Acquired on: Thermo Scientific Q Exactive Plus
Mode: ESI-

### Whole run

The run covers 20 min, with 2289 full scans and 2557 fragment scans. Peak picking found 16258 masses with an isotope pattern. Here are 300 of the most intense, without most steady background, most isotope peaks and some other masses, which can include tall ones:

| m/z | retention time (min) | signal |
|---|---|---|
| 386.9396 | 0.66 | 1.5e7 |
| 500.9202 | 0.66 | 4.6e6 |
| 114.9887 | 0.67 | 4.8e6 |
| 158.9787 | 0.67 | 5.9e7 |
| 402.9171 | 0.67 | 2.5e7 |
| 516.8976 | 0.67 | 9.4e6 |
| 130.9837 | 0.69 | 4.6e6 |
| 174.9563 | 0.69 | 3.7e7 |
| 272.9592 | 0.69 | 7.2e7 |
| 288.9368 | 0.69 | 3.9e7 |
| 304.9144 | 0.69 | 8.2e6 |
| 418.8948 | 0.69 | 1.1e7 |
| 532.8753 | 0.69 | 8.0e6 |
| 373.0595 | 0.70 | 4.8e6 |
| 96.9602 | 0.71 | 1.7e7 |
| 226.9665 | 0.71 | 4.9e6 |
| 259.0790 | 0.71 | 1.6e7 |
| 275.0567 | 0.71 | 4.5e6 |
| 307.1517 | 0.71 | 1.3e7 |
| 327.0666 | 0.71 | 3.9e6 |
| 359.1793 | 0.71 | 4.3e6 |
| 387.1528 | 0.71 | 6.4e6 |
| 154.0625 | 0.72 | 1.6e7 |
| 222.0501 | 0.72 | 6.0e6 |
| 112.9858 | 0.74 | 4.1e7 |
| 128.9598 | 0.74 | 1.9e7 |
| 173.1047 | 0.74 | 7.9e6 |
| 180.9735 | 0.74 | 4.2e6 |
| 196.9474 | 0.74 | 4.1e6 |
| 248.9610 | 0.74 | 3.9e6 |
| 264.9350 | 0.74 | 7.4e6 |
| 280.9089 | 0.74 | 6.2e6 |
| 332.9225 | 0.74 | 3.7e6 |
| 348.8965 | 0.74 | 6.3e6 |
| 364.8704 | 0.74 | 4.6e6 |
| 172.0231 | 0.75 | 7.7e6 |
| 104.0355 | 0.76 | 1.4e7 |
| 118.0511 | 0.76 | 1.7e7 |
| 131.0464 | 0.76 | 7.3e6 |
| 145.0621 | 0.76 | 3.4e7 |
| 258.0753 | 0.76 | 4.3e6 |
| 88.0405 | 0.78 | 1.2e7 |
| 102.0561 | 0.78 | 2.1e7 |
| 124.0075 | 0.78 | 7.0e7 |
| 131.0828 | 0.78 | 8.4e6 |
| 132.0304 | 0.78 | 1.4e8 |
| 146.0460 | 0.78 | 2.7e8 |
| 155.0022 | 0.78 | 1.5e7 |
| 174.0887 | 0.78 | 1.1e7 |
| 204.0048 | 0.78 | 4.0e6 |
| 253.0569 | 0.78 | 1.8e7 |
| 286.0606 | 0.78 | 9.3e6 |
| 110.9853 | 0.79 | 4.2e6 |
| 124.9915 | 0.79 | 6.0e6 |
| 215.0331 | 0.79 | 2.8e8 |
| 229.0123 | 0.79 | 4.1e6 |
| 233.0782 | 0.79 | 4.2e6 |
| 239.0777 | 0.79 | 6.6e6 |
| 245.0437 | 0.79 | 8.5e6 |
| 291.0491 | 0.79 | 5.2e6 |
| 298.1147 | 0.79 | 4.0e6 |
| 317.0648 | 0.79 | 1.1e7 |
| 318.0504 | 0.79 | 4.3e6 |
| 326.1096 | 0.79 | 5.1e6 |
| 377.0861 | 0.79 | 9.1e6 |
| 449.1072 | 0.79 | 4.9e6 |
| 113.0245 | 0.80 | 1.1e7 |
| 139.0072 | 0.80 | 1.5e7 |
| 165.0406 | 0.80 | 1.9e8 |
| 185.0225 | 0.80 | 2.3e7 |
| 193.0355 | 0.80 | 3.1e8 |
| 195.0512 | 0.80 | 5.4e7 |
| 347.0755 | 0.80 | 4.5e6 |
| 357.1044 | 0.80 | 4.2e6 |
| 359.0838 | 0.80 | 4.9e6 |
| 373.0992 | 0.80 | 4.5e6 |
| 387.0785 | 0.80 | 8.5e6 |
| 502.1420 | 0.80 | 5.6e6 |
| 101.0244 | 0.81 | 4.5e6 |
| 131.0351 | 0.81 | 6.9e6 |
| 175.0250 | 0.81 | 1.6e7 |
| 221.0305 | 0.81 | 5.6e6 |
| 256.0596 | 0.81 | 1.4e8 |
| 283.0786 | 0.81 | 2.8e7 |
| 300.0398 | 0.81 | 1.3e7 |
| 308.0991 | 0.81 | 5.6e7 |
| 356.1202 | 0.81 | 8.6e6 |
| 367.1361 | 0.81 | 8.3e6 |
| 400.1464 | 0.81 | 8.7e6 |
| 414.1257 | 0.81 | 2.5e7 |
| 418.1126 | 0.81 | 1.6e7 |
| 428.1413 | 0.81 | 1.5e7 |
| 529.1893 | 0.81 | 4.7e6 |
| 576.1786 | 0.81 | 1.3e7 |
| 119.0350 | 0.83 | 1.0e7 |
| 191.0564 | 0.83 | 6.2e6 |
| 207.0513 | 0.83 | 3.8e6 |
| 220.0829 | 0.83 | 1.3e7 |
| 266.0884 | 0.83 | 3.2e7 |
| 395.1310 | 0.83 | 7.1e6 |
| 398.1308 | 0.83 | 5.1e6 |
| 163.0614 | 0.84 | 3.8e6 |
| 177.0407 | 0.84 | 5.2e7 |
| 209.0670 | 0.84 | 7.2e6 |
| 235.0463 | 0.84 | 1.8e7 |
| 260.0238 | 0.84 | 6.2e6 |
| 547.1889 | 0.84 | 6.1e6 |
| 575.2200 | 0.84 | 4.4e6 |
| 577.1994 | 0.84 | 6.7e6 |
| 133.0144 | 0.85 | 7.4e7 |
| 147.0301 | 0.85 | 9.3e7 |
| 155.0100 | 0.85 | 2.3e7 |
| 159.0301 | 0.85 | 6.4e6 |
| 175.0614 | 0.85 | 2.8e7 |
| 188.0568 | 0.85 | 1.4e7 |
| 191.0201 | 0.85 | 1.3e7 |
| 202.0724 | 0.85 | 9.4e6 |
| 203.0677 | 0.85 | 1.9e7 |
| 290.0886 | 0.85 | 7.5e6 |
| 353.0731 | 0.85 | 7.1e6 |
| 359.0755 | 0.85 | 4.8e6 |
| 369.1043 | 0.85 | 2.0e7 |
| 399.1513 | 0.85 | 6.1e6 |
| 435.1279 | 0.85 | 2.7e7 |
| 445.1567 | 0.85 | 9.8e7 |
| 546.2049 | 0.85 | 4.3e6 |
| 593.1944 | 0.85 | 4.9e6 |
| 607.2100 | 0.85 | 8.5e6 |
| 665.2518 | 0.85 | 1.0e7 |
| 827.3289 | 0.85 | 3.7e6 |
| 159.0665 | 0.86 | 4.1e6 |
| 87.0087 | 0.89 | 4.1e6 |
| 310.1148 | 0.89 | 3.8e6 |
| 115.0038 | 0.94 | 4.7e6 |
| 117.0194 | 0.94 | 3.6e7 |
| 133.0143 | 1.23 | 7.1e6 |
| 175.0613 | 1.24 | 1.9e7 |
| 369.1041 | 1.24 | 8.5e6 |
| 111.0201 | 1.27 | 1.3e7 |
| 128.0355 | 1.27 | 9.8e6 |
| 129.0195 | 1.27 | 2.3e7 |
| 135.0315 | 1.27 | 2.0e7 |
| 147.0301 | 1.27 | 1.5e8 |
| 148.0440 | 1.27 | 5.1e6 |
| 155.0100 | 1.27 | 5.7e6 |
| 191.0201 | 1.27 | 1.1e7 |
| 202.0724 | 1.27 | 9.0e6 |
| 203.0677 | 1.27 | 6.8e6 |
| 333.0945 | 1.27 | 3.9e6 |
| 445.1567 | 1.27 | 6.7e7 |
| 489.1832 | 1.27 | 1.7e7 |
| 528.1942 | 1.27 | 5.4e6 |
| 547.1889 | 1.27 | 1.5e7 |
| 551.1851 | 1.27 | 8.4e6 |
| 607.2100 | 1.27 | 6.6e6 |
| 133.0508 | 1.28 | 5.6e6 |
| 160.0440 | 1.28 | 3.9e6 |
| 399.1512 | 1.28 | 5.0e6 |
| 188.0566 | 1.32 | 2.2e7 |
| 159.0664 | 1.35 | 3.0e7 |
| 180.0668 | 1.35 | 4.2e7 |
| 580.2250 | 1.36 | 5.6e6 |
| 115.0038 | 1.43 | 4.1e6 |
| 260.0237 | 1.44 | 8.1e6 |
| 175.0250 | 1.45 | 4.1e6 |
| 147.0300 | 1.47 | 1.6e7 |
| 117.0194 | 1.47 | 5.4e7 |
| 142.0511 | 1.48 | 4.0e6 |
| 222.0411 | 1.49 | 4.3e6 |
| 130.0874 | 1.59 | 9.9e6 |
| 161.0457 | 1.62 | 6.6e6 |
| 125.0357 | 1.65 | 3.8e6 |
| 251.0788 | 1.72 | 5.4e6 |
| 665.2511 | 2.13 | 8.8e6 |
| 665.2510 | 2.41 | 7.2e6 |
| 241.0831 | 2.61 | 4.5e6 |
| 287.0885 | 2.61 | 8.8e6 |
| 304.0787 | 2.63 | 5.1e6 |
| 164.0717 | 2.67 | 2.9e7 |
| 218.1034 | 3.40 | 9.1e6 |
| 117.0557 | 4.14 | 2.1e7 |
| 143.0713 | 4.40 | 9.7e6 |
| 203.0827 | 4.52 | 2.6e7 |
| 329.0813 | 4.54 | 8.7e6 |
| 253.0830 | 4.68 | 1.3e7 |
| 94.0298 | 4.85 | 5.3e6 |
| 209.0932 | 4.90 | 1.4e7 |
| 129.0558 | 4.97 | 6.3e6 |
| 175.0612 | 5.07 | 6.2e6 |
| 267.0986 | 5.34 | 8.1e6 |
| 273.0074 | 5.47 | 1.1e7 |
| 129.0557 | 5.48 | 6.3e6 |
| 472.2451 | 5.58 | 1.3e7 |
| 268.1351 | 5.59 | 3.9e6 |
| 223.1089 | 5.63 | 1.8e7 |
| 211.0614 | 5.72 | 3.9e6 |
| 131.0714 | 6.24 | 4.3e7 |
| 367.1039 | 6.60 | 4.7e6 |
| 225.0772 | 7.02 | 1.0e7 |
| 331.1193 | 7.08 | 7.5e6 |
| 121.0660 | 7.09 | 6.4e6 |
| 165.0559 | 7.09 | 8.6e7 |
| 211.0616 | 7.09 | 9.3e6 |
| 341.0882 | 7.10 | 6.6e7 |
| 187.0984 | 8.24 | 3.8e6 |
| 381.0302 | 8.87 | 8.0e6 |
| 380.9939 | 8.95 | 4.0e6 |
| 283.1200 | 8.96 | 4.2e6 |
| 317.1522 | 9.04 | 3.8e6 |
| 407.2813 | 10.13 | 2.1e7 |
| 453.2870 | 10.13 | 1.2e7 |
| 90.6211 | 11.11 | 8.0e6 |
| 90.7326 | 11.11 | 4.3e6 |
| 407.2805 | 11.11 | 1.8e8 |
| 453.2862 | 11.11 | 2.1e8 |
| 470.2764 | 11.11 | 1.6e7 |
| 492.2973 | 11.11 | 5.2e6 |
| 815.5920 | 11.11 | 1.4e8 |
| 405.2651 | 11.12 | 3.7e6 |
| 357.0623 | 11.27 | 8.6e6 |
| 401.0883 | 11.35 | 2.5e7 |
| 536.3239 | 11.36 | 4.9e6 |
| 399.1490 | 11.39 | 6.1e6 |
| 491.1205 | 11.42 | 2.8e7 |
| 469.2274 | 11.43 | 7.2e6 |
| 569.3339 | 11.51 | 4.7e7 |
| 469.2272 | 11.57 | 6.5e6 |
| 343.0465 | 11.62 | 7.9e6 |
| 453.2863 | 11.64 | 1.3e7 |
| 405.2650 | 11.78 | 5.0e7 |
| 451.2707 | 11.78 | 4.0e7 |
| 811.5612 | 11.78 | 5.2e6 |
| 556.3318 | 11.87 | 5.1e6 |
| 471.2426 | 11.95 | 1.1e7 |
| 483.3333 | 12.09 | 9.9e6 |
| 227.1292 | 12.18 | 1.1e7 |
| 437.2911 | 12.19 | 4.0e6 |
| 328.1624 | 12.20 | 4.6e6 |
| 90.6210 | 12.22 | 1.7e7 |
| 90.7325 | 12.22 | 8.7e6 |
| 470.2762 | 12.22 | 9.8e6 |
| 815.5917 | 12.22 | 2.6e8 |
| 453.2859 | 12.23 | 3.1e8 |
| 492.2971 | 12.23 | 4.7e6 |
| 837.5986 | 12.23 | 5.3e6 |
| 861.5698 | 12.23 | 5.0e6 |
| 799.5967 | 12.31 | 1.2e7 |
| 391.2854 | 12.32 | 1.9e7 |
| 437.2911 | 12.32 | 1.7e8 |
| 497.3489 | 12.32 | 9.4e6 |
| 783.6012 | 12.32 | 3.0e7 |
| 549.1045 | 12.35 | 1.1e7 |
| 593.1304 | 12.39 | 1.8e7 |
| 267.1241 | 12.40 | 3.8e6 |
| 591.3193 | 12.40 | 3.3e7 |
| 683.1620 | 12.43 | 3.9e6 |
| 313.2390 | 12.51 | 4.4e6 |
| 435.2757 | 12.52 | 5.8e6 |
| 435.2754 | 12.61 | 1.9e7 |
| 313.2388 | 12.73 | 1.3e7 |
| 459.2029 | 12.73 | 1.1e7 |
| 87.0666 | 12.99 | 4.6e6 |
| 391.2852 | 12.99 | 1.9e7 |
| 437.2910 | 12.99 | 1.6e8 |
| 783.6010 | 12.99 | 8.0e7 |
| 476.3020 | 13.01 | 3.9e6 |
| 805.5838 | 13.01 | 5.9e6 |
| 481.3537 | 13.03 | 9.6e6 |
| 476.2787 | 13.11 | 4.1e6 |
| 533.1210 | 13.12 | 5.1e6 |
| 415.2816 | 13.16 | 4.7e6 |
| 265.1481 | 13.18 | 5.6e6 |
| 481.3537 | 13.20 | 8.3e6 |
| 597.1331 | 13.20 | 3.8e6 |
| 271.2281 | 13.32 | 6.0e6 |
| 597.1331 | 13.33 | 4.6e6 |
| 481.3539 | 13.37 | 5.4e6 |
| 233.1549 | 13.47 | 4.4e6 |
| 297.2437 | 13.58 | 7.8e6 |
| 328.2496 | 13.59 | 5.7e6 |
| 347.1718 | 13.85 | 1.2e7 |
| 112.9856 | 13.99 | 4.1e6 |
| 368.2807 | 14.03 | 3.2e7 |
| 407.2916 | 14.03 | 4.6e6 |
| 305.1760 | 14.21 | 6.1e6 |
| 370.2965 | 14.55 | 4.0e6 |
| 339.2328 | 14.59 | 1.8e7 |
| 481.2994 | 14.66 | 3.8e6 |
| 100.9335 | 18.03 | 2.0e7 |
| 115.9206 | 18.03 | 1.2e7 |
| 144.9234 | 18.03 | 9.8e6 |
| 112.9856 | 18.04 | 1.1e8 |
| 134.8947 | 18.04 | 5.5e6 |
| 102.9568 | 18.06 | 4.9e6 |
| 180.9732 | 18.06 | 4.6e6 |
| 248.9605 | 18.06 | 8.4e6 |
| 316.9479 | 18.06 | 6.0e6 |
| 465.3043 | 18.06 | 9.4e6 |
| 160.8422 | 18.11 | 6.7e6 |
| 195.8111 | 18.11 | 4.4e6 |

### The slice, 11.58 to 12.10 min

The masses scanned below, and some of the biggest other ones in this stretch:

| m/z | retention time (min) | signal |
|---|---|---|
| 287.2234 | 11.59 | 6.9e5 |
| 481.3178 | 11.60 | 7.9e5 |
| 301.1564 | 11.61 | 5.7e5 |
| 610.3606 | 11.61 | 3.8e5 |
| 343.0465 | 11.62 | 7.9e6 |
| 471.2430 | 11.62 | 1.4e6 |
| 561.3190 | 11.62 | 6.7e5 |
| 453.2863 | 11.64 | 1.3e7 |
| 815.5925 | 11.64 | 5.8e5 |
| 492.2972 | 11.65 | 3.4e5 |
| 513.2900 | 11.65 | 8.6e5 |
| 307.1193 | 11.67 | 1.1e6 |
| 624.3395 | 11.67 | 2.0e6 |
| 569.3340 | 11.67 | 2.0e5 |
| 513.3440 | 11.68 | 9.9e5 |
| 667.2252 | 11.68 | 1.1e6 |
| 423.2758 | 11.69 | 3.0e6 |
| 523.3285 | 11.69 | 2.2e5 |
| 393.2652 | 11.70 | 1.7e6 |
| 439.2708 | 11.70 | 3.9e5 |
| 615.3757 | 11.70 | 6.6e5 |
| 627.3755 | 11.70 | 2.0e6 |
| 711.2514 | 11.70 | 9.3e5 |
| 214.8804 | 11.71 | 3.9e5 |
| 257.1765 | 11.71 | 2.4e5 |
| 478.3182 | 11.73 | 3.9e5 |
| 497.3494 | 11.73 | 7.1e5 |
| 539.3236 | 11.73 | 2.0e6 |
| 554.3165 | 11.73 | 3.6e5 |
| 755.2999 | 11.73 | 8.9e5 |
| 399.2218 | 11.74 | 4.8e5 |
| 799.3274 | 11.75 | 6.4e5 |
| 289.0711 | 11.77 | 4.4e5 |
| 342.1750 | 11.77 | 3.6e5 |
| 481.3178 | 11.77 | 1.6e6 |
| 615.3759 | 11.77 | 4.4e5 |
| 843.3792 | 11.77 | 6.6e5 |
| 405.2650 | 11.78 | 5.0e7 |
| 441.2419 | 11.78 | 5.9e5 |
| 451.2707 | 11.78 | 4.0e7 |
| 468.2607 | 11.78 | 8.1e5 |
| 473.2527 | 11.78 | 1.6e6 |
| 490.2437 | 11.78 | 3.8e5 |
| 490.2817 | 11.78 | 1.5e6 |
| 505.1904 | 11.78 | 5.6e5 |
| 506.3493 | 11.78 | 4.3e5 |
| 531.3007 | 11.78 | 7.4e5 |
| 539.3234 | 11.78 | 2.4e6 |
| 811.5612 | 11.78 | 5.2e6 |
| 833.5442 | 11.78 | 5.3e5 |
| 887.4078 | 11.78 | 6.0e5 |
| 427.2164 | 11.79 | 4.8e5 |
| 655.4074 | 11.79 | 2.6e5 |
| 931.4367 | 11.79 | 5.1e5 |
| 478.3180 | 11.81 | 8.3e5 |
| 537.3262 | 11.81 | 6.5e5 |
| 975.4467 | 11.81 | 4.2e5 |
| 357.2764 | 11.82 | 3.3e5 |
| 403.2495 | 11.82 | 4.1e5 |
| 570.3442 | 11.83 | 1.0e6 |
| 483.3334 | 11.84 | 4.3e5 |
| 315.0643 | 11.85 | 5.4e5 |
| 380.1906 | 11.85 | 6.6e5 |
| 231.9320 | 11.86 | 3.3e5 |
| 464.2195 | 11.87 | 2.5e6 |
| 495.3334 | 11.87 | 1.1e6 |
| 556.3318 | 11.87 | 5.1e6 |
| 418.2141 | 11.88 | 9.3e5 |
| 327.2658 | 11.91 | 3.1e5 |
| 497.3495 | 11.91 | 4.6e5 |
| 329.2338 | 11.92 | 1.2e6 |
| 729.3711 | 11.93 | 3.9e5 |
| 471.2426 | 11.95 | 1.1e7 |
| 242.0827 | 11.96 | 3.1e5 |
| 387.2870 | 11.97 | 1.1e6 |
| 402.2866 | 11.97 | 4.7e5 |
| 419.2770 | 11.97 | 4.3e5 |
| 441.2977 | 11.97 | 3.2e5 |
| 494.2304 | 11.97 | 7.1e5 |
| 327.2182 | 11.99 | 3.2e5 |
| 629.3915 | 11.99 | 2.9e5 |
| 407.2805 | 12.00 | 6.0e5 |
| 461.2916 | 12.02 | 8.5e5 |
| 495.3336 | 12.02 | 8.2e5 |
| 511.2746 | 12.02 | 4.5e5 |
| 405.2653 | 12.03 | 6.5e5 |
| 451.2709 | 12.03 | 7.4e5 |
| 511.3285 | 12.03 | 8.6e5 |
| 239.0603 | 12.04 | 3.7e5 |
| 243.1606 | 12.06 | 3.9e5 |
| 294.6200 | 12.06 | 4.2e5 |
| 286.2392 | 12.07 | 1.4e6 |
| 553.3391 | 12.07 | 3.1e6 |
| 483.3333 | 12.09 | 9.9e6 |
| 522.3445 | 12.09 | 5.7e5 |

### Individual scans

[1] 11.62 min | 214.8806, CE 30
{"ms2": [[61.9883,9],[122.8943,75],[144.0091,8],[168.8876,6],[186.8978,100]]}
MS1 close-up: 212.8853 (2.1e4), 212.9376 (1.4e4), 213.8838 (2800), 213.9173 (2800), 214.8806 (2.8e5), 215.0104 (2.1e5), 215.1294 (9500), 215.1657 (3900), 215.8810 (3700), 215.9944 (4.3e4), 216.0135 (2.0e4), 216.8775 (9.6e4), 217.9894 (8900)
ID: Likely inorganic or metal-containing ion.

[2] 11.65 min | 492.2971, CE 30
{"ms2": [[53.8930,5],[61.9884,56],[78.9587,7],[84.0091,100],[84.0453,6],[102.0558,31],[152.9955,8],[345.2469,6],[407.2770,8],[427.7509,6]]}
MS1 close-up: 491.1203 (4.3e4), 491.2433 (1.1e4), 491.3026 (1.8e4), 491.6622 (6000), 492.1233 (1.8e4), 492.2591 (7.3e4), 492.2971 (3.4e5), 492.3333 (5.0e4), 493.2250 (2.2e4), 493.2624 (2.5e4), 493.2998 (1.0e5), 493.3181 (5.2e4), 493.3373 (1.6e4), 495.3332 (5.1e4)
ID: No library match. No confident formula.

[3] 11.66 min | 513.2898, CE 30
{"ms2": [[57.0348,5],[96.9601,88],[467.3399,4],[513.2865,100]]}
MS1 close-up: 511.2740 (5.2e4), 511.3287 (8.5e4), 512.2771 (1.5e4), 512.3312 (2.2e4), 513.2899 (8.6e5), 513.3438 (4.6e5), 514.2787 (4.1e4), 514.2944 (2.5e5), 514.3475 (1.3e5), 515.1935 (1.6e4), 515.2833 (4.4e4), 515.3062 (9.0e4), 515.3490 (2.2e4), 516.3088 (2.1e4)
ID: C27H45O7S-; most likely C27H46O7S as [M-H]-. No structure assigned. Class: Steroids and steroid derivatives.
Peak assignments:
- 513.2865: precursor
- 96.9601: HO4S-
- 57.0348: C3H5O-
Possible structures for C27H46O7S [M-H]- (probability):
- eurysterol A sulfonic acid, CC(C)CCCC(C)C1CCC2C1(C)CCC1C23CC(O)C2(O)CC(OS(=O)(=O)O)CCC12CO3, p=11%
- CC(C)CCCC(C)C1CCC2C3=CC(OS(=O)(=O)O)C4(O)CC(O)CCC4(C)C3(O)CCC21C, p=11%
- CC(C)CC(O)CC(C)C1CCC2C3CC4OC45C(O)C(OS(=O)(=O)O)CCC5(C)C3CCC12C, p=5%
- CC(CC=CC(C)C1CCC2C1(C)CCC1C3(C)CCC(O)CC3CC(O)C12O)COS(=O)(=O)O, p=4%
- other, p=69%

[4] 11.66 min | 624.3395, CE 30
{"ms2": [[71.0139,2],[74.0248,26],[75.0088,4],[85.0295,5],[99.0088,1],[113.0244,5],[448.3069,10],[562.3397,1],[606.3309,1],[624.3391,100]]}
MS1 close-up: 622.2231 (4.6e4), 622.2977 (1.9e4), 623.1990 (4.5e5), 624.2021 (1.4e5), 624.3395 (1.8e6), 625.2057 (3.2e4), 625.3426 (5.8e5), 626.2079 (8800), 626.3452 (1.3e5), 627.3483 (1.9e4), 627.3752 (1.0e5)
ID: C32H50NO11-; most likely C32H51NO11 as [M-H]-. No structure assigned. Class: Steroids and steroid derivatives.
Peak assignments:
- 624.3391: precursor
- 606.3309: C32H48NO10- loss of H2O
- 562.3397: C31H48NO8- loss of CH2O3
- 448.3069: C26H42NO5-
- 113.0244: C5H5O3-
- 99.0088: C4H3O3-
- 85.0295: C4H5O2-
- 75.0088: C2H3O3-
- 74.0248: C2H4NO2-
- 71.0139: C3H3O2-
Possible structures for C32H51NO11 [M-H]- (probability):
- Glycochenodeoxycholic acid 3-glucuronide, CC(CCC(=O)NCC(=O)O)C1CCC2C3C(O)CC4CC(OC5OC(C(=O)O)C(O)C(O)C5O)CCC4(C)C3CCC12C, p=18%
- CC(CCC(=O)NCC(=O)O)C1CCC2C3CCC4CC(OC5OC(C(=O)O)C(O)C(O)C5O)CCC4(C)C3CC(O)C12C (in silico), p=4%
- other, p=78%

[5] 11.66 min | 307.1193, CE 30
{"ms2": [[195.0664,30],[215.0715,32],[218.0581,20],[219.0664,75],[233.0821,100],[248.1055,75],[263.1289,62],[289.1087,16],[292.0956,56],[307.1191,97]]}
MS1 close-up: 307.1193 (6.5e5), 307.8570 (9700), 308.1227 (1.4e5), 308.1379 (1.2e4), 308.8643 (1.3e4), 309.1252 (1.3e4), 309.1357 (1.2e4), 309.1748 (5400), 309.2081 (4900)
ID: The ion is C16H19O6-.
Peak assignments:
- 307.1191: precursor
- 292.0956: C15H16O6-•
- 289.1087: C16H17O5- loss of H2O
- 263.1289: C15H19O4- loss of CO2
- 248.1055: C14H16O4-•
- 233.0821: C13H13O4- loss of C3H6O2
- 219.0664: C12H11O4- loss of C4H8O2
- 218.0581: C12H10O4-•
- 215.0715: C13H11O3- loss of C3H8O3
- 195.0664: C10H11O4-

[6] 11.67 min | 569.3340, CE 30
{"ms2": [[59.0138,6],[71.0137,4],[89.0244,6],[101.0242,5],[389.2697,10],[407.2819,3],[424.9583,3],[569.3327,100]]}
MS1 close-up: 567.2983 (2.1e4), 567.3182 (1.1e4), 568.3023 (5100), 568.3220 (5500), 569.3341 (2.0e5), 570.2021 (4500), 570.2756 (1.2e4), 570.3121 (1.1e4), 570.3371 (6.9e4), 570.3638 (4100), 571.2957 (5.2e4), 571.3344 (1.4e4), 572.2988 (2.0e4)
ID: The ion is C30H49O10-. Class: Steroids and steroid derivatives.
Peak assignments:
- 569.3327: precursor
- 407.2819: C24H39O5-
- 389.2697: C24H37O4-
- 101.0242: C4H5O3-
- 89.0244: C3H5O3-
- 71.0137: C3H3O2-
- 59.0138: C2H3O2-

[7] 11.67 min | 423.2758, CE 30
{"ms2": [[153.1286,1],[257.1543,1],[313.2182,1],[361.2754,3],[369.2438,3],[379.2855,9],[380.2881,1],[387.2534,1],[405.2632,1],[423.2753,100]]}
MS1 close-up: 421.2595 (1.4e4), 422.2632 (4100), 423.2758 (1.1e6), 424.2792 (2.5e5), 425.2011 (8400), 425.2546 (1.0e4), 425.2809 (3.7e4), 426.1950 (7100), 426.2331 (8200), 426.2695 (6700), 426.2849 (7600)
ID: The ion is C24H39O6-. Class: Steroids and steroid derivatives.
Peak assignments:
- 423.2753: precursor
- 405.2632: C24H37O5- loss of H2O
- 387.2534: C24H35O4- loss of 2 H2O
- 379.2855: C23H39O4- loss of CO2
- 369.2438: C24H33O3- loss of 3 H2O
- 361.2754: C23H37O3- loss of CH2O3
- 313.2182: C21H29O2-
- 153.1286: C10H17O-

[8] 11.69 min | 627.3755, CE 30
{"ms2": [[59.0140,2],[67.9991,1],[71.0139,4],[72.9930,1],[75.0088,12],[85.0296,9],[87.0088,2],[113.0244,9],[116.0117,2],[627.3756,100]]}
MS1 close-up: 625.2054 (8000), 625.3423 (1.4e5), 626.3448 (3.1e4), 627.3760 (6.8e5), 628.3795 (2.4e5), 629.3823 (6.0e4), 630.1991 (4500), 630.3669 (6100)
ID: C33H55O11-; most likely C33H56O11 as [M-H]-. No structure assigned. Class: Steroids and steroid derivatives.
Peak assignments:
- 627.3756: precursor
- 113.0244: C5H5O3-
- 87.0088: C3H3O3-
- 85.0296: C4H5O2-
- 75.0088: C2H3O3-
- 72.9930: C2HO3-
- 71.0139: C3H3O2-
- 59.0140: C2H3O2-

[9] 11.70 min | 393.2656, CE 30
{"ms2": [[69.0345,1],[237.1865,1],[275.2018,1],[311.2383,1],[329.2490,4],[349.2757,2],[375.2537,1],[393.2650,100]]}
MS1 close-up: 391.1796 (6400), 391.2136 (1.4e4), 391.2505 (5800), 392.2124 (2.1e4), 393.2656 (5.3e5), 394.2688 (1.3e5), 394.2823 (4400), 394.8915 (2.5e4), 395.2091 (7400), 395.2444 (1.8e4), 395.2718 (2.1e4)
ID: The ion is C23H37O5-. Class: Steroids and steroid derivatives.
Peak assignments:
- 393.2650: precursor
- 375.2537: C23H35O4- loss of H2O
- 349.2757: C22H37O3- loss of CO2
- 329.2490: C22H33O2- loss of CH2O2 + H2O
- 311.2383: C22H31O-
- 275.2018: C18H27O2-
- 237.1865: C15H25O2-
- 69.0345: C4H5O-

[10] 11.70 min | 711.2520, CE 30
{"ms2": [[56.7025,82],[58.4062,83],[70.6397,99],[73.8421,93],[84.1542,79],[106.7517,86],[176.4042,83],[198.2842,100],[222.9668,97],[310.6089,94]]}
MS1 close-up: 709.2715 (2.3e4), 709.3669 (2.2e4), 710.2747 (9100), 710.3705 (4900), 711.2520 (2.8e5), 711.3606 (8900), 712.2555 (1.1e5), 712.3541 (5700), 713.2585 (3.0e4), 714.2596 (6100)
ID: Ion formula probably C33H43O17-. A better scan would help confirm this. Some main peaks are unassigned, so the spectrum may be mixed.

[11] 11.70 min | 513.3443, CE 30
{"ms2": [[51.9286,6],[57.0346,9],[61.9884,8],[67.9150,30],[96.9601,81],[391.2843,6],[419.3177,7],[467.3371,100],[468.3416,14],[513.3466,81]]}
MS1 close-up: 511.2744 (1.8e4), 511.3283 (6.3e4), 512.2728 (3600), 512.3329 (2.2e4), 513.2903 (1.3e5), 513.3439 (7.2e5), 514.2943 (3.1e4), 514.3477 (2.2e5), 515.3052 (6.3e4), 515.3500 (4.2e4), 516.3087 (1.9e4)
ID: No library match. No confident formula. Neutral losses: CH2O2 to 467.3371.

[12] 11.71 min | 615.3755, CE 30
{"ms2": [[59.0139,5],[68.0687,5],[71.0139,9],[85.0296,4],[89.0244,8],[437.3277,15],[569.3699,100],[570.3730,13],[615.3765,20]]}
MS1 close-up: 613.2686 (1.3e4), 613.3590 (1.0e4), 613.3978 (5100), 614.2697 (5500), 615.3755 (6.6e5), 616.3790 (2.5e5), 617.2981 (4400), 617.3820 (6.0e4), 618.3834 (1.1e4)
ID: Ion formula probably C32H55O11-.
Peak assignments:
- 615.3765: precursor
- 569.3699: C31H53O9- loss of CH2O2
- 437.3277: C26H45O5-
- 89.0244: C3H5O3-
- 85.0296: C4H5O2-
- 71.0139: C3H3O2-
- 59.0139: C2H3O2-

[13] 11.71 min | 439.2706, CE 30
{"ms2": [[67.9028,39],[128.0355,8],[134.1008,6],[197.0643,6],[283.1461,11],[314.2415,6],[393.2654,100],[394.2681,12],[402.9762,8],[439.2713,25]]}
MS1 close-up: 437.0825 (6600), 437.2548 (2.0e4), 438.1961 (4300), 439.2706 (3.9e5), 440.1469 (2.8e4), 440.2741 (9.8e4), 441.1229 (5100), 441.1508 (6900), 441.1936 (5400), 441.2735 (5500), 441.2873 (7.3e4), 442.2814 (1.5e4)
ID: The ion is C24H39O7-. A better scan would help confirm this.
Peak assignments:
- 439.2713: precursor
- 393.2654: C23H37O5- loss of CH2O2

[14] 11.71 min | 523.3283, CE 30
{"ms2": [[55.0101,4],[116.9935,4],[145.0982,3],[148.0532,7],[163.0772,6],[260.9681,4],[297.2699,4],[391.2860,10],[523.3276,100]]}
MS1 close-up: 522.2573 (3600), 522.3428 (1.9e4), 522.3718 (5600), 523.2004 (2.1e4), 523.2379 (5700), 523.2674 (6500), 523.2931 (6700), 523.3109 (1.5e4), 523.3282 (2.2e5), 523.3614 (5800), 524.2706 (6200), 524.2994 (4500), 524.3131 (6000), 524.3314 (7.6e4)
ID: Ion formula probably C29H47O8-.
Peak assignments:
- 523.3276: precursor
- 391.2860: C24H39O4-
- 163.0772: C10H11O2-
- 148.0532: C9H8O2-•

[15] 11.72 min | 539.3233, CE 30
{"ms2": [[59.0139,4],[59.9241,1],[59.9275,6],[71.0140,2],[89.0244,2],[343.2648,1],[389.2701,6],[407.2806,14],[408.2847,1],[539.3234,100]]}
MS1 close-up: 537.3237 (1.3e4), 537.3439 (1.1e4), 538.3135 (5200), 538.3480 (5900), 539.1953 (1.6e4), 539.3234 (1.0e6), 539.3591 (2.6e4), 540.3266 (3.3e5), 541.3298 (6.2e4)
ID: Ion formula probably C29H47O9-. A better scan would help confirm this.
Peak assignments:
- 539.3234: precursor
- 407.2806: C24H39O5-
- 389.2701: C24H37O4-
- 343.2648: C23H35O2-
- 89.0244: C3H5O3-
- 71.0140: C3H3O2-
- 59.0139: C2H3O2-

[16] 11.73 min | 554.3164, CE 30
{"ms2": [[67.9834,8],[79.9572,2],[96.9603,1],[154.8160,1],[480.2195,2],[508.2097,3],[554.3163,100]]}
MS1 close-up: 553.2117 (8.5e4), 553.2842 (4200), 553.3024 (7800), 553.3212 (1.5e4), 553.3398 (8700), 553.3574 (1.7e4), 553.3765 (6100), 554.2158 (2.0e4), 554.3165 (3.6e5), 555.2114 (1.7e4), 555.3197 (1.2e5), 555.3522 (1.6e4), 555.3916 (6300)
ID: The ion is C29H48NO7S-. A better scan would help confirm this.

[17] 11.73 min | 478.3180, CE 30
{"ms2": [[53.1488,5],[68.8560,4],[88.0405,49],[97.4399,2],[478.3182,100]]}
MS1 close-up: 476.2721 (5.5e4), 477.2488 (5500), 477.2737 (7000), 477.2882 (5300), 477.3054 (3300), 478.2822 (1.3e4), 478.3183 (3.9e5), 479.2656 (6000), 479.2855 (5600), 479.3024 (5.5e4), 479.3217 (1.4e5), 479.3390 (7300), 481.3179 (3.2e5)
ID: C27H44NO6-; most likely C27H45NO6 as [M-H]-. No structure assigned. A better scan would help confirm this.
Peak assignments:
- 478.3182: precursor
- 88.0405: C3H6NO2-

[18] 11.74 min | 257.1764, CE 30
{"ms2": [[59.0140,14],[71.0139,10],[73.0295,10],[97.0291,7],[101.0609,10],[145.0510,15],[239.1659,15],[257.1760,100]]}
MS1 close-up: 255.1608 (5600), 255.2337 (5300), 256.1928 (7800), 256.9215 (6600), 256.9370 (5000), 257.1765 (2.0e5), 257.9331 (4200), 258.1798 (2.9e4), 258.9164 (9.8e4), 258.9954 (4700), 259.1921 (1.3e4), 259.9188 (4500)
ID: The ion is C14H25O4-. Class: Fatty Acyls.
Peak assignments:
- 257.1760: precursor
- 239.1659: C14H23O3- loss of H2O
- 145.0510: C6H9O4-
- 101.0609: C5H9O2-
- 97.0291: C5H5O2-
- 73.0295: C3H5O2-
- 71.0139: C3H3O2-
- 59.0140: C2H3O2-

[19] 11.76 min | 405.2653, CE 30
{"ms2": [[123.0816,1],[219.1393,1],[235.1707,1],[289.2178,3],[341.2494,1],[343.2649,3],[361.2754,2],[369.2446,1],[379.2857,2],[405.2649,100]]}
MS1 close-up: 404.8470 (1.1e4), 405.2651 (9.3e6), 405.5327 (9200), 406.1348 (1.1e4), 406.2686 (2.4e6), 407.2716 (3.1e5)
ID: The ion is C24H37O5-. Class: Steroids and steroid derivatives.
Peak assignments:
- 405.2649: precursor
- 369.2446: C24H33O3- loss of 2 H2O
- 361.2754: C23H37O3- loss of CO2
- 343.2649: C23H35O2- loss of CH2O3
- 341.2494: C23H33O2- loss of CH2O2 + H2O
- 289.2178: C19H29O2-
- 235.1707: C15H23O2-
- 219.1393: C14H19O2-
- 123.0816: C8H11O-

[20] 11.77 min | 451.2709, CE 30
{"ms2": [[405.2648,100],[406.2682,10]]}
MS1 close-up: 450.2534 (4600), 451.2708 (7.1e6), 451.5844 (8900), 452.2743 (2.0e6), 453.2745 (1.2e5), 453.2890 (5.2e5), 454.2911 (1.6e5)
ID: Comes out with scan 19, and the two masses fit one molecule, C24H38O5, as [M-H]- there and [M+HCOO]- here. So this ion is probably C25H39O7-.
Peak assignments:
- 405.2648: C24H37O5- loss of CH2O2

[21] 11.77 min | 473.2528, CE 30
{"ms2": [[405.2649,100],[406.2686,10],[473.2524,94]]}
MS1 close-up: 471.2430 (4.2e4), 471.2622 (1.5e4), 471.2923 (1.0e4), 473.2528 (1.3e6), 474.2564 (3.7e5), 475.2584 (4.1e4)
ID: Appears at about the same time as scan 19, and together they fit one molecule, C24H38O5, as [M-H]- there and [M-H+HCOONa]- here. So this ion is probably C25H38NaO7-.
Peak assignments:
- 473.2524: precursor
- 405.2649: C24H37O5- loss of CHNaO2

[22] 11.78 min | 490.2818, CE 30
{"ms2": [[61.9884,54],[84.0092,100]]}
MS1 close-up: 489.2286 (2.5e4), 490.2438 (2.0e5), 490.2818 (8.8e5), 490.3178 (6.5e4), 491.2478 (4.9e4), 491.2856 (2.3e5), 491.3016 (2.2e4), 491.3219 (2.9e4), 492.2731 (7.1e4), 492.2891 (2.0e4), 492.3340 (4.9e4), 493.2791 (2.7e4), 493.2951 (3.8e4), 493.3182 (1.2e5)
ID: Precursor ion composition C27H40NO7-; no structure assigned.
Peak assignments:
- 84.0092: C3H2NO2-

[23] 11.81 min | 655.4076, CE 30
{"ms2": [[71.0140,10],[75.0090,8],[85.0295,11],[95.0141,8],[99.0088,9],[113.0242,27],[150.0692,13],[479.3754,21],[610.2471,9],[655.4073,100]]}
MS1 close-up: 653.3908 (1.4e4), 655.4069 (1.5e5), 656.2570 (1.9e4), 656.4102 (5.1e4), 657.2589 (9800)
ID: Ion formula probably C35H59O11-.
Peak assignments:
- 655.4073: precursor
- 479.3754: C29H51O5-
- 150.0692: C9H10O2-•
- 113.0242: C5H5O3-
- 99.0088: C4H3O3-
- 95.0141: C5H3O2-
- 85.0295: C4H5O2-
- 75.0090: C2H3O3-
- 71.0140: C3H3O2-

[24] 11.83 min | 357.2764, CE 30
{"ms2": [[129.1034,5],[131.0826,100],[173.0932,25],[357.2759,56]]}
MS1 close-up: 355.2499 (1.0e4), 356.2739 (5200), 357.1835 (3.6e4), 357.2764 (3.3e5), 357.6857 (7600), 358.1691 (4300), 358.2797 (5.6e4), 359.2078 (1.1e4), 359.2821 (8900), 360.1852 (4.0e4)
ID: Ion formula probably C19H37N2O4-.
Peak assignments:
- 357.2759: precursor
- 173.0932: C7H13N2O3-
- 131.0826: C5H11N2O2-
- 129.1034: C6H13N2O-

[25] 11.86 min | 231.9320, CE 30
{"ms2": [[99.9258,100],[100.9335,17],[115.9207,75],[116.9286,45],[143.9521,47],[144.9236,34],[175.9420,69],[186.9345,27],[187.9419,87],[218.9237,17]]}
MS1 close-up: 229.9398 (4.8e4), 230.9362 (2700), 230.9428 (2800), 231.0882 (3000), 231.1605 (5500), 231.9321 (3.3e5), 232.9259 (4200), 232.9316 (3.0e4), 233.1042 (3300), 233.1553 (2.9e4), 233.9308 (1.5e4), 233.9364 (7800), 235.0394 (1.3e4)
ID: Likely inorganic or metal-containing ion.

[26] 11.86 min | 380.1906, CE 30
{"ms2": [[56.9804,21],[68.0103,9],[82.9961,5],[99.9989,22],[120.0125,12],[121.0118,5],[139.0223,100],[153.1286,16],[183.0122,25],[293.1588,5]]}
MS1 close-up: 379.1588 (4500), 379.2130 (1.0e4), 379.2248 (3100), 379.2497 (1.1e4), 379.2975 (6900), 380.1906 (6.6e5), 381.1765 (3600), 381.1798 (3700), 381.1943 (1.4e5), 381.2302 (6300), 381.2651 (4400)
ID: C20H30NO4S- fits the precursor's mass; [M-H]- of C20H31NO4S. Structure not assigned.
Peak assignments:
- 293.1588: C17H25O2S- loss of C3H5NO2
- 183.0122: C8H7O3S-
- 153.1286: C10H17O-
- 139.0223: C7H7OS-
- 121.0118: C7H5S-
- 120.0125: C3H6NO2S-
- 82.9961: C4H3S-
- 56.9804: C2HS-

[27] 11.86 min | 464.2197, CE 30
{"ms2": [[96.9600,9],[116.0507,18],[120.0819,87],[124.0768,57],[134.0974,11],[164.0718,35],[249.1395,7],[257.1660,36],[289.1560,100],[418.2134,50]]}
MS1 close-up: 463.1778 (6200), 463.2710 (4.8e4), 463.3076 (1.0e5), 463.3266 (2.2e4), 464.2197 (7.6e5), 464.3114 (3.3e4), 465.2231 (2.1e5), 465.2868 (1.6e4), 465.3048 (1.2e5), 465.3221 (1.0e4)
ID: The ion is C26H30N3O5-.
Peak assignments:
- 418.2134: C25H28N3O3- loss of CH2O2
- 289.1560: C16H21N2O3-
- 257.1660: C16H21N2O-
- 249.1395: C17H17N2-
- 164.0718: C9H10NO2-
- 134.0974: C9H12N-
- 124.0768: C7H10NO-
- 120.0819: C8H10N-
- 116.0507: C8H6N-

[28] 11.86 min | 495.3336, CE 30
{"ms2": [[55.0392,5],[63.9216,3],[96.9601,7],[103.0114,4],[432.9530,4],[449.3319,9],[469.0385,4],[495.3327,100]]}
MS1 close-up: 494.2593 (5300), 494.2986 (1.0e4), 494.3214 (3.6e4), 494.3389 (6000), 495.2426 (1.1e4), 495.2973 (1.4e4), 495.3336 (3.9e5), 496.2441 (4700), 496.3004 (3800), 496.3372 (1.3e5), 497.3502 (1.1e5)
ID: Ion formula probably C28H47O7-.

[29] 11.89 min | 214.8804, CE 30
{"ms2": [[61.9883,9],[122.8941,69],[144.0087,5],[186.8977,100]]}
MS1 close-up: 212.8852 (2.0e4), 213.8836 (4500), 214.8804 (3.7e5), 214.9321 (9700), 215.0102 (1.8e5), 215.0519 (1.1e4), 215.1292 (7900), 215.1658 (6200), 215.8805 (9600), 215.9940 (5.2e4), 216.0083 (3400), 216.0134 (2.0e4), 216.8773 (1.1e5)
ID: Likely inorganic or metal-containing ion.

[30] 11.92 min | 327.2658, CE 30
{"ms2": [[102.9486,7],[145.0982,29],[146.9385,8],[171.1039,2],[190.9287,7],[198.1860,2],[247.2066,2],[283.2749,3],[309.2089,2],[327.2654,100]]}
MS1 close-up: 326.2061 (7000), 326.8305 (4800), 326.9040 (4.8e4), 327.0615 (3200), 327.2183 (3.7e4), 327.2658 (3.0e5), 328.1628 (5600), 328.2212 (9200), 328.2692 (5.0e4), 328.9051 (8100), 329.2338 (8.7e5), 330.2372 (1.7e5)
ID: C18H35N2O3-; most likely C18H36N2O3 as [M-H]-. No structure assigned. Class: Carboxylic acids and derivatives.
Peak assignments:
- 327.2654: precursor
- 283.2749: C17H35N2O- loss of CO2
- 247.2066: C17H27O-
- 198.1860: C12H24NO-
- 145.0982: C6H13N2O2-
Possible structures for C18H36N2O3 [M-H]- (probability):
- Lauroyl Lysine, CCCCCCCCCCCC(=O)NCCCCC(N)C(=O)O, p=25%
- Lys-C12:0, CCCCCCCCCCCC(=O)NC(CCCCN)C(=O)O, p=15%
- other, p=60%

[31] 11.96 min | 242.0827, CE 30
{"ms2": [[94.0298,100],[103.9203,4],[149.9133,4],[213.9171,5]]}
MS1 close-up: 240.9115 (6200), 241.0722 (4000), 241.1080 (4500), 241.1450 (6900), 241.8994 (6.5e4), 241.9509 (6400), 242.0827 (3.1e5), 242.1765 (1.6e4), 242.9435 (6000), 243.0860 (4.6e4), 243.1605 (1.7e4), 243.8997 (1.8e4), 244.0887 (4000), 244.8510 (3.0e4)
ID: C14H12NO3-; most likely C14H13NO3 as [M-H]-. No structure assigned.
Peak assignments:
- 94.0298: C5H4NO-

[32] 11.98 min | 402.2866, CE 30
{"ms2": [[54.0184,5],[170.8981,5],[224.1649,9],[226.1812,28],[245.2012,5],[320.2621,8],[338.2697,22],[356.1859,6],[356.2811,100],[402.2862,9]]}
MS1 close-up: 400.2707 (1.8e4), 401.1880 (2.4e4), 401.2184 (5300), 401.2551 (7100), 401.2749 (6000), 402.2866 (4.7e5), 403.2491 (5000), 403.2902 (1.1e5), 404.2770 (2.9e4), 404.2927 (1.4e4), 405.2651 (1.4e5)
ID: The ion is C21H40NO6-.
Peak assignments:
- 402.2862: precursor
- 356.2811: C20H38NO4- loss of CH2O2
- 338.2697: C20H36NO3- loss of CH2O2 + H2O
- 226.1812: C13H24NO2-
- 224.1649: C13H22NO2-

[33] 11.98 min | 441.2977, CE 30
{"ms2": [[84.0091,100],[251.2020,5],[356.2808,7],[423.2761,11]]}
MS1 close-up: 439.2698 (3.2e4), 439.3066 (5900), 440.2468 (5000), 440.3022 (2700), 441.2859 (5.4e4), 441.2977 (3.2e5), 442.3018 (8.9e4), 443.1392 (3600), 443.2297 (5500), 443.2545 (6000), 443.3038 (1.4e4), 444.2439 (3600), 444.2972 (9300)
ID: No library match. Candidate ion formulas, none certain: C23H41N2O6- 0.86. The first would be C23H42N2O6 as [M-H]-. If C23H41N2O6-: assigned product ions: 356.2808 C20H38NO4-, 251.2020 C16H27O2-, 84.0091 C3H2NO2-.

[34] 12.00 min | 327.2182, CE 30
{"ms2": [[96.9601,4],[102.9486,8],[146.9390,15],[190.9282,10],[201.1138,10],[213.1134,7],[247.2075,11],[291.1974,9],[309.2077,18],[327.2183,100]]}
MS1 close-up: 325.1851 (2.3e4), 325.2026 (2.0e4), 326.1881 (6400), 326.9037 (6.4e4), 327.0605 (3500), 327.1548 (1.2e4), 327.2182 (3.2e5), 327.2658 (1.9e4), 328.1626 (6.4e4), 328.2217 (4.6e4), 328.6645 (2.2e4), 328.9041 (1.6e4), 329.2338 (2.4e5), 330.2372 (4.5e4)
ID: C18H31O5-; most likely C18H32O5 as [M-H]-. No structure assigned.
Peak assignments:
- 327.2183: precursor
- 309.2077: C18H29O4- loss of H2O
- 291.1974: C18H27O3- loss of 2 H2O
- 247.2075: C17H27O- loss of CH4O4
- 213.1134: C11H17O4-
- 201.1138: C10H17O4-

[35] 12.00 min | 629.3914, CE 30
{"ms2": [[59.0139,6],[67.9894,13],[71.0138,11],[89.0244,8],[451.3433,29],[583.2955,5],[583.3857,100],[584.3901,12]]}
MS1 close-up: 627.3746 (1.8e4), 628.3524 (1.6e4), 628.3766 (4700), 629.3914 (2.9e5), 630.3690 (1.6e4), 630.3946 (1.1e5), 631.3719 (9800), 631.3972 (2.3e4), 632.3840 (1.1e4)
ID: Ion formula probably C33H57O11-.
Peak assignments:
- 583.3857: C32H55O9- loss of CH2O2
- 451.3433: C27H47O5-
- 89.0244: C3H5O3-
- 71.0138: C3H3O2-
- 59.0139: C2H3O2-

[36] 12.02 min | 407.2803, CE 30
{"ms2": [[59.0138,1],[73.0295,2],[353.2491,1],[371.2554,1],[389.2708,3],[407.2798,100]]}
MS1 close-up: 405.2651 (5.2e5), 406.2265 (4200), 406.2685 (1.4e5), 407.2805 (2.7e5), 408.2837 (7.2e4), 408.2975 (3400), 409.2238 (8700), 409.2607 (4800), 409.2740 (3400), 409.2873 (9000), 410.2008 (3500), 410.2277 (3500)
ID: Ion formula probably C24H39O5-.
Peak assignments:
- 407.2798: precursor
- 389.2708: C24H37O4- loss of H2O
- 353.2491: C24H33O2- loss of 3 H2O
- 73.0295: C3H5O2-
- 59.0138: C2H3O2-

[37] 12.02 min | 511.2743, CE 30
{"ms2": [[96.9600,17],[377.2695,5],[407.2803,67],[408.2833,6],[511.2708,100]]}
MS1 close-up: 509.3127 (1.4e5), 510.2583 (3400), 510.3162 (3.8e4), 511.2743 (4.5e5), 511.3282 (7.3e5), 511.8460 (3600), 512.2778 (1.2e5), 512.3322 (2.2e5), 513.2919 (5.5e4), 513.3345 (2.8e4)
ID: C27H43O7S-; most likely C27H44O7S as [M-H]-. No structure assigned. Class: Steroids and steroid derivatives.
Peak assignments:
- 511.2708: precursor
- 407.2803: C24H39O5-
- 377.2695: C23H37O4-
- 96.9600: HO4S-
Possible structures for C27H44O7S [M-H]- (probability):
- eurysterol B sulfonic acid, CC(C)CC=CC(C)C1CCC2C1(C)CCC1C23CC(O)C2(O)CC(OS(=O)(=O)O)CCC12CO3, p=34%
- CC(C)C(O)C(=O)CC(C)C1CCC2C3CC(O)C4CC(OS(=O)(=O)O)CCC4(C)C3=CCC12C, p=11%
- CC(C)CC(=O)CC(C)(O)C1CCC2C3CC(O)C4CC(OS(=O)(=O)O)CCC4(C)C3=CCC21C, p=10%
- CC(C)CC1OC1C(C)C1CCC2C3=CCC4C(OS(=O)(=O)O)C(O)C(O)CC4(C)C3CCC21C, p=8%
- other, p=37%

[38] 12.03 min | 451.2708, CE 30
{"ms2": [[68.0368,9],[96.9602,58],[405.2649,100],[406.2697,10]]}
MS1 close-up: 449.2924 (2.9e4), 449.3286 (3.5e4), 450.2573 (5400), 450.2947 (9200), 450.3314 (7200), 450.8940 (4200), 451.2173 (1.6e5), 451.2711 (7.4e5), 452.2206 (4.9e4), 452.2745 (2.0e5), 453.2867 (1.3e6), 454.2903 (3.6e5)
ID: The ion is C25H39O7-. Class: Steroids and steroid derivatives.
Peak assignments:
- 405.2649: C24H37O5- loss of CH2O2

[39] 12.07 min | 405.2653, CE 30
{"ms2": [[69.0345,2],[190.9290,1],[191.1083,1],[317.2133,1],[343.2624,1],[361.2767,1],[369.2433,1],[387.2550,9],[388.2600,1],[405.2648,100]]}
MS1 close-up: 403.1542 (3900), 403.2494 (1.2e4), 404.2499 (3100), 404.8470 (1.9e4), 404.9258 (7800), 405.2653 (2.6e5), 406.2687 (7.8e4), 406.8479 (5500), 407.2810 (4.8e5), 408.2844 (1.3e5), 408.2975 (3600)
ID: Comes out with scan 38, which has this ion among its fragments, so it may be a piece broken off in the ion source. Going by this scan only: The ion is C24H37O5-. Class: Steroids and steroid derivatives.
Peak assignments:
- 405.2648: precursor
- 387.2550: C24H35O4- loss of H2O
- 369.2433: C24H33O3- loss of 2 H2O
- 317.2133: C20H29O3- loss of C4H8O2
- 191.1083: C12H15O2-
- 69.0345: C4H5O-

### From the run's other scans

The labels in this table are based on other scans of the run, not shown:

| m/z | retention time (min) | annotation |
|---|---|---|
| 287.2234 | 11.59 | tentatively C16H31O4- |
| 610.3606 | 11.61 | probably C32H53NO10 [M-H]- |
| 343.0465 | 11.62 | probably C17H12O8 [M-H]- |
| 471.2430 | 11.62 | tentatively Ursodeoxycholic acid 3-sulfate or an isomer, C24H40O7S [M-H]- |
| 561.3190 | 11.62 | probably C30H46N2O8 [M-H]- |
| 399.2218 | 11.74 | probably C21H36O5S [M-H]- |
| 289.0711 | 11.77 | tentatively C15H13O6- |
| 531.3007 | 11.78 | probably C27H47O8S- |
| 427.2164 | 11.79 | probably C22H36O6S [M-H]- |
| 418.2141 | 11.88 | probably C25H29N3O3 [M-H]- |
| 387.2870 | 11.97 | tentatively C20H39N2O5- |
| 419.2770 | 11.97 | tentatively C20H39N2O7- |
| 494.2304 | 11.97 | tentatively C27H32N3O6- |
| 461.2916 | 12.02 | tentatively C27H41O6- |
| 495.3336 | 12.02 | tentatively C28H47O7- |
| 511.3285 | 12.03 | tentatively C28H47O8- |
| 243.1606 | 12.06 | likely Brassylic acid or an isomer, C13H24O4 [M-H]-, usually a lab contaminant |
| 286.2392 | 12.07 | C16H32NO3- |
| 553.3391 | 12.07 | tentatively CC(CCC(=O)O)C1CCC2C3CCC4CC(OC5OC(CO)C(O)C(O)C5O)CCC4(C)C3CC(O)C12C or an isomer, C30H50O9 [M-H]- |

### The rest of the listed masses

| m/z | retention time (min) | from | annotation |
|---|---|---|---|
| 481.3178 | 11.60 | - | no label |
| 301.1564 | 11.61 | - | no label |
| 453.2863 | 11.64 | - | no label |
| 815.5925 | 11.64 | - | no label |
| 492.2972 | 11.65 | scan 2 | no label |
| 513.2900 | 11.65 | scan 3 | probably C27H46O7S [M-H]- |
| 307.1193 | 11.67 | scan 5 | C16H19O6- |
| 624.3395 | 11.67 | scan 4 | probably C32H51NO11 [M-H]- |
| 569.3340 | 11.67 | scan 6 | C30H49O10- |
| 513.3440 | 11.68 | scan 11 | no label |
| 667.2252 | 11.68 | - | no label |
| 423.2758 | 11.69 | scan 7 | C24H39O6- |
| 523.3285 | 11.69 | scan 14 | tentatively C29H47O8- |
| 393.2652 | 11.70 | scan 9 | C23H37O5- |
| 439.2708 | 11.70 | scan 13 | probably C24H39O7- |
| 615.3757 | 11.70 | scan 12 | tentatively C32H55O11- |
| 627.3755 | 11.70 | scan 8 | probably C33H56O11 [M-H]- |
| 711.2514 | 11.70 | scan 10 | tentatively C33H43O17- (the spectrum may be mixed) |
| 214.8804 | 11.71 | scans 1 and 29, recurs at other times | probably an inorganic or metal-containing ion (perhaps background, or a peak's tail) |
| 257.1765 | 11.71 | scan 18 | C14H25O4- |
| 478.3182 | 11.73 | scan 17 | probably C27H45NO6 [M-H]- |
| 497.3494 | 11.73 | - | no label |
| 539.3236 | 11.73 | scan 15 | tentatively C29H47O9- |
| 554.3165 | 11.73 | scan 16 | probably C29H48NO7S- |
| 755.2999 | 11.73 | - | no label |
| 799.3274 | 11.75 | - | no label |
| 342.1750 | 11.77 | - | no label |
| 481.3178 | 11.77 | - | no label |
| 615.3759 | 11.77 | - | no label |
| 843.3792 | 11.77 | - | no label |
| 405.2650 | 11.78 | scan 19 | C24H37O5-, which with 451.2707, 441.2419, 468.2607 and 473.2527 fits [M-H]- of C24H38O5 |
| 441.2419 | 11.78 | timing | probably [M+Cl]- of the molecule that gives 405.2650 (C24H38O5) |
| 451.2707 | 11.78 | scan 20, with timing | probably [M+HCOO]- of the molecule that gives 405.2650 (C24H38O5) |
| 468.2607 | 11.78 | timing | probably [M+NO3]- of the molecule that gives 405.2650 (C24H38O5) |
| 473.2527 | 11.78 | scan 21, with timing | probably [M-H+HCOONa]- of the molecule that gives 405.2650 (C24H38O5) |
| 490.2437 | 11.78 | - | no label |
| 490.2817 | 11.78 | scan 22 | C27H40NO7- |
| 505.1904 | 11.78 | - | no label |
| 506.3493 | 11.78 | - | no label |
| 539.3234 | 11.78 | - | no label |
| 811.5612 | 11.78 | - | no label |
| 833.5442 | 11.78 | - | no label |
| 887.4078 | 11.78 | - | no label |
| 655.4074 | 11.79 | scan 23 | tentatively C35H59O11- |
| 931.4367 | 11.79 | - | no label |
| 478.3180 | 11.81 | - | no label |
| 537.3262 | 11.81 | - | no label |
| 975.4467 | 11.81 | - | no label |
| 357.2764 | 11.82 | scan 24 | tentatively C19H37N2O4- |
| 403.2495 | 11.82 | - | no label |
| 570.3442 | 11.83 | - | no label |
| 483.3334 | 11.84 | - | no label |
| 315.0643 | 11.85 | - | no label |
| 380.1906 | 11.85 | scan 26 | probably C20H31NO4S [M-H]- |
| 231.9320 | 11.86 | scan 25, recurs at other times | probably an inorganic or metal-containing ion (perhaps background, or a peak's tail) |
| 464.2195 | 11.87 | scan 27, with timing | probably [M+HCOO]- of the molecule that gives 418.2141 (C25H29N3O3) |
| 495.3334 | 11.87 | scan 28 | tentatively C28H47O7- |
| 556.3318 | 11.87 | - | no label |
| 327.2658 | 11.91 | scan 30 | probably C18H36N2O3 [M-H]- |
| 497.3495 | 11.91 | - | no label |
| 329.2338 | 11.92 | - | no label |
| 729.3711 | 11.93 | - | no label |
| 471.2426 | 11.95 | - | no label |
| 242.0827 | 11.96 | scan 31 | probably C14H13NO3 [M-H]- |
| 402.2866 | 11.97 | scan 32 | C21H40NO6- |
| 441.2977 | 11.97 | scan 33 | no label |
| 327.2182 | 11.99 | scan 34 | probably C18H32O5 [M-H]- |
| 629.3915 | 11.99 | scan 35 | tentatively C33H57O11- |
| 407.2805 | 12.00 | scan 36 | tentatively C24H39O5- |
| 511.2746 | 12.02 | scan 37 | probably C27H44O7S [M-H]- |
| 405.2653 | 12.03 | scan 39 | C24H37O5- |
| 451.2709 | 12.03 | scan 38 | C25H39O7- |
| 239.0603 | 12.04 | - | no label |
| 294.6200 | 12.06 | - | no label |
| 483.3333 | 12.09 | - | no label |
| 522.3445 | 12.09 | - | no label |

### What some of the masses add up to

- At 11.78 min, 5 masses probably come from one molecule, C24H38O5: 405.2650 [M-H]-, 451.2707 [M+HCOO]-, 441.2419 [M+Cl]-, 468.2607 [M+NO3]- and 473.2527 [M-H+HCOONa]-.
- At 11.88 min, 2 masses probably come from one molecule, C25H29N3O3: 418.2141 [M-H]- and 464.2195 [M+HCOO]-.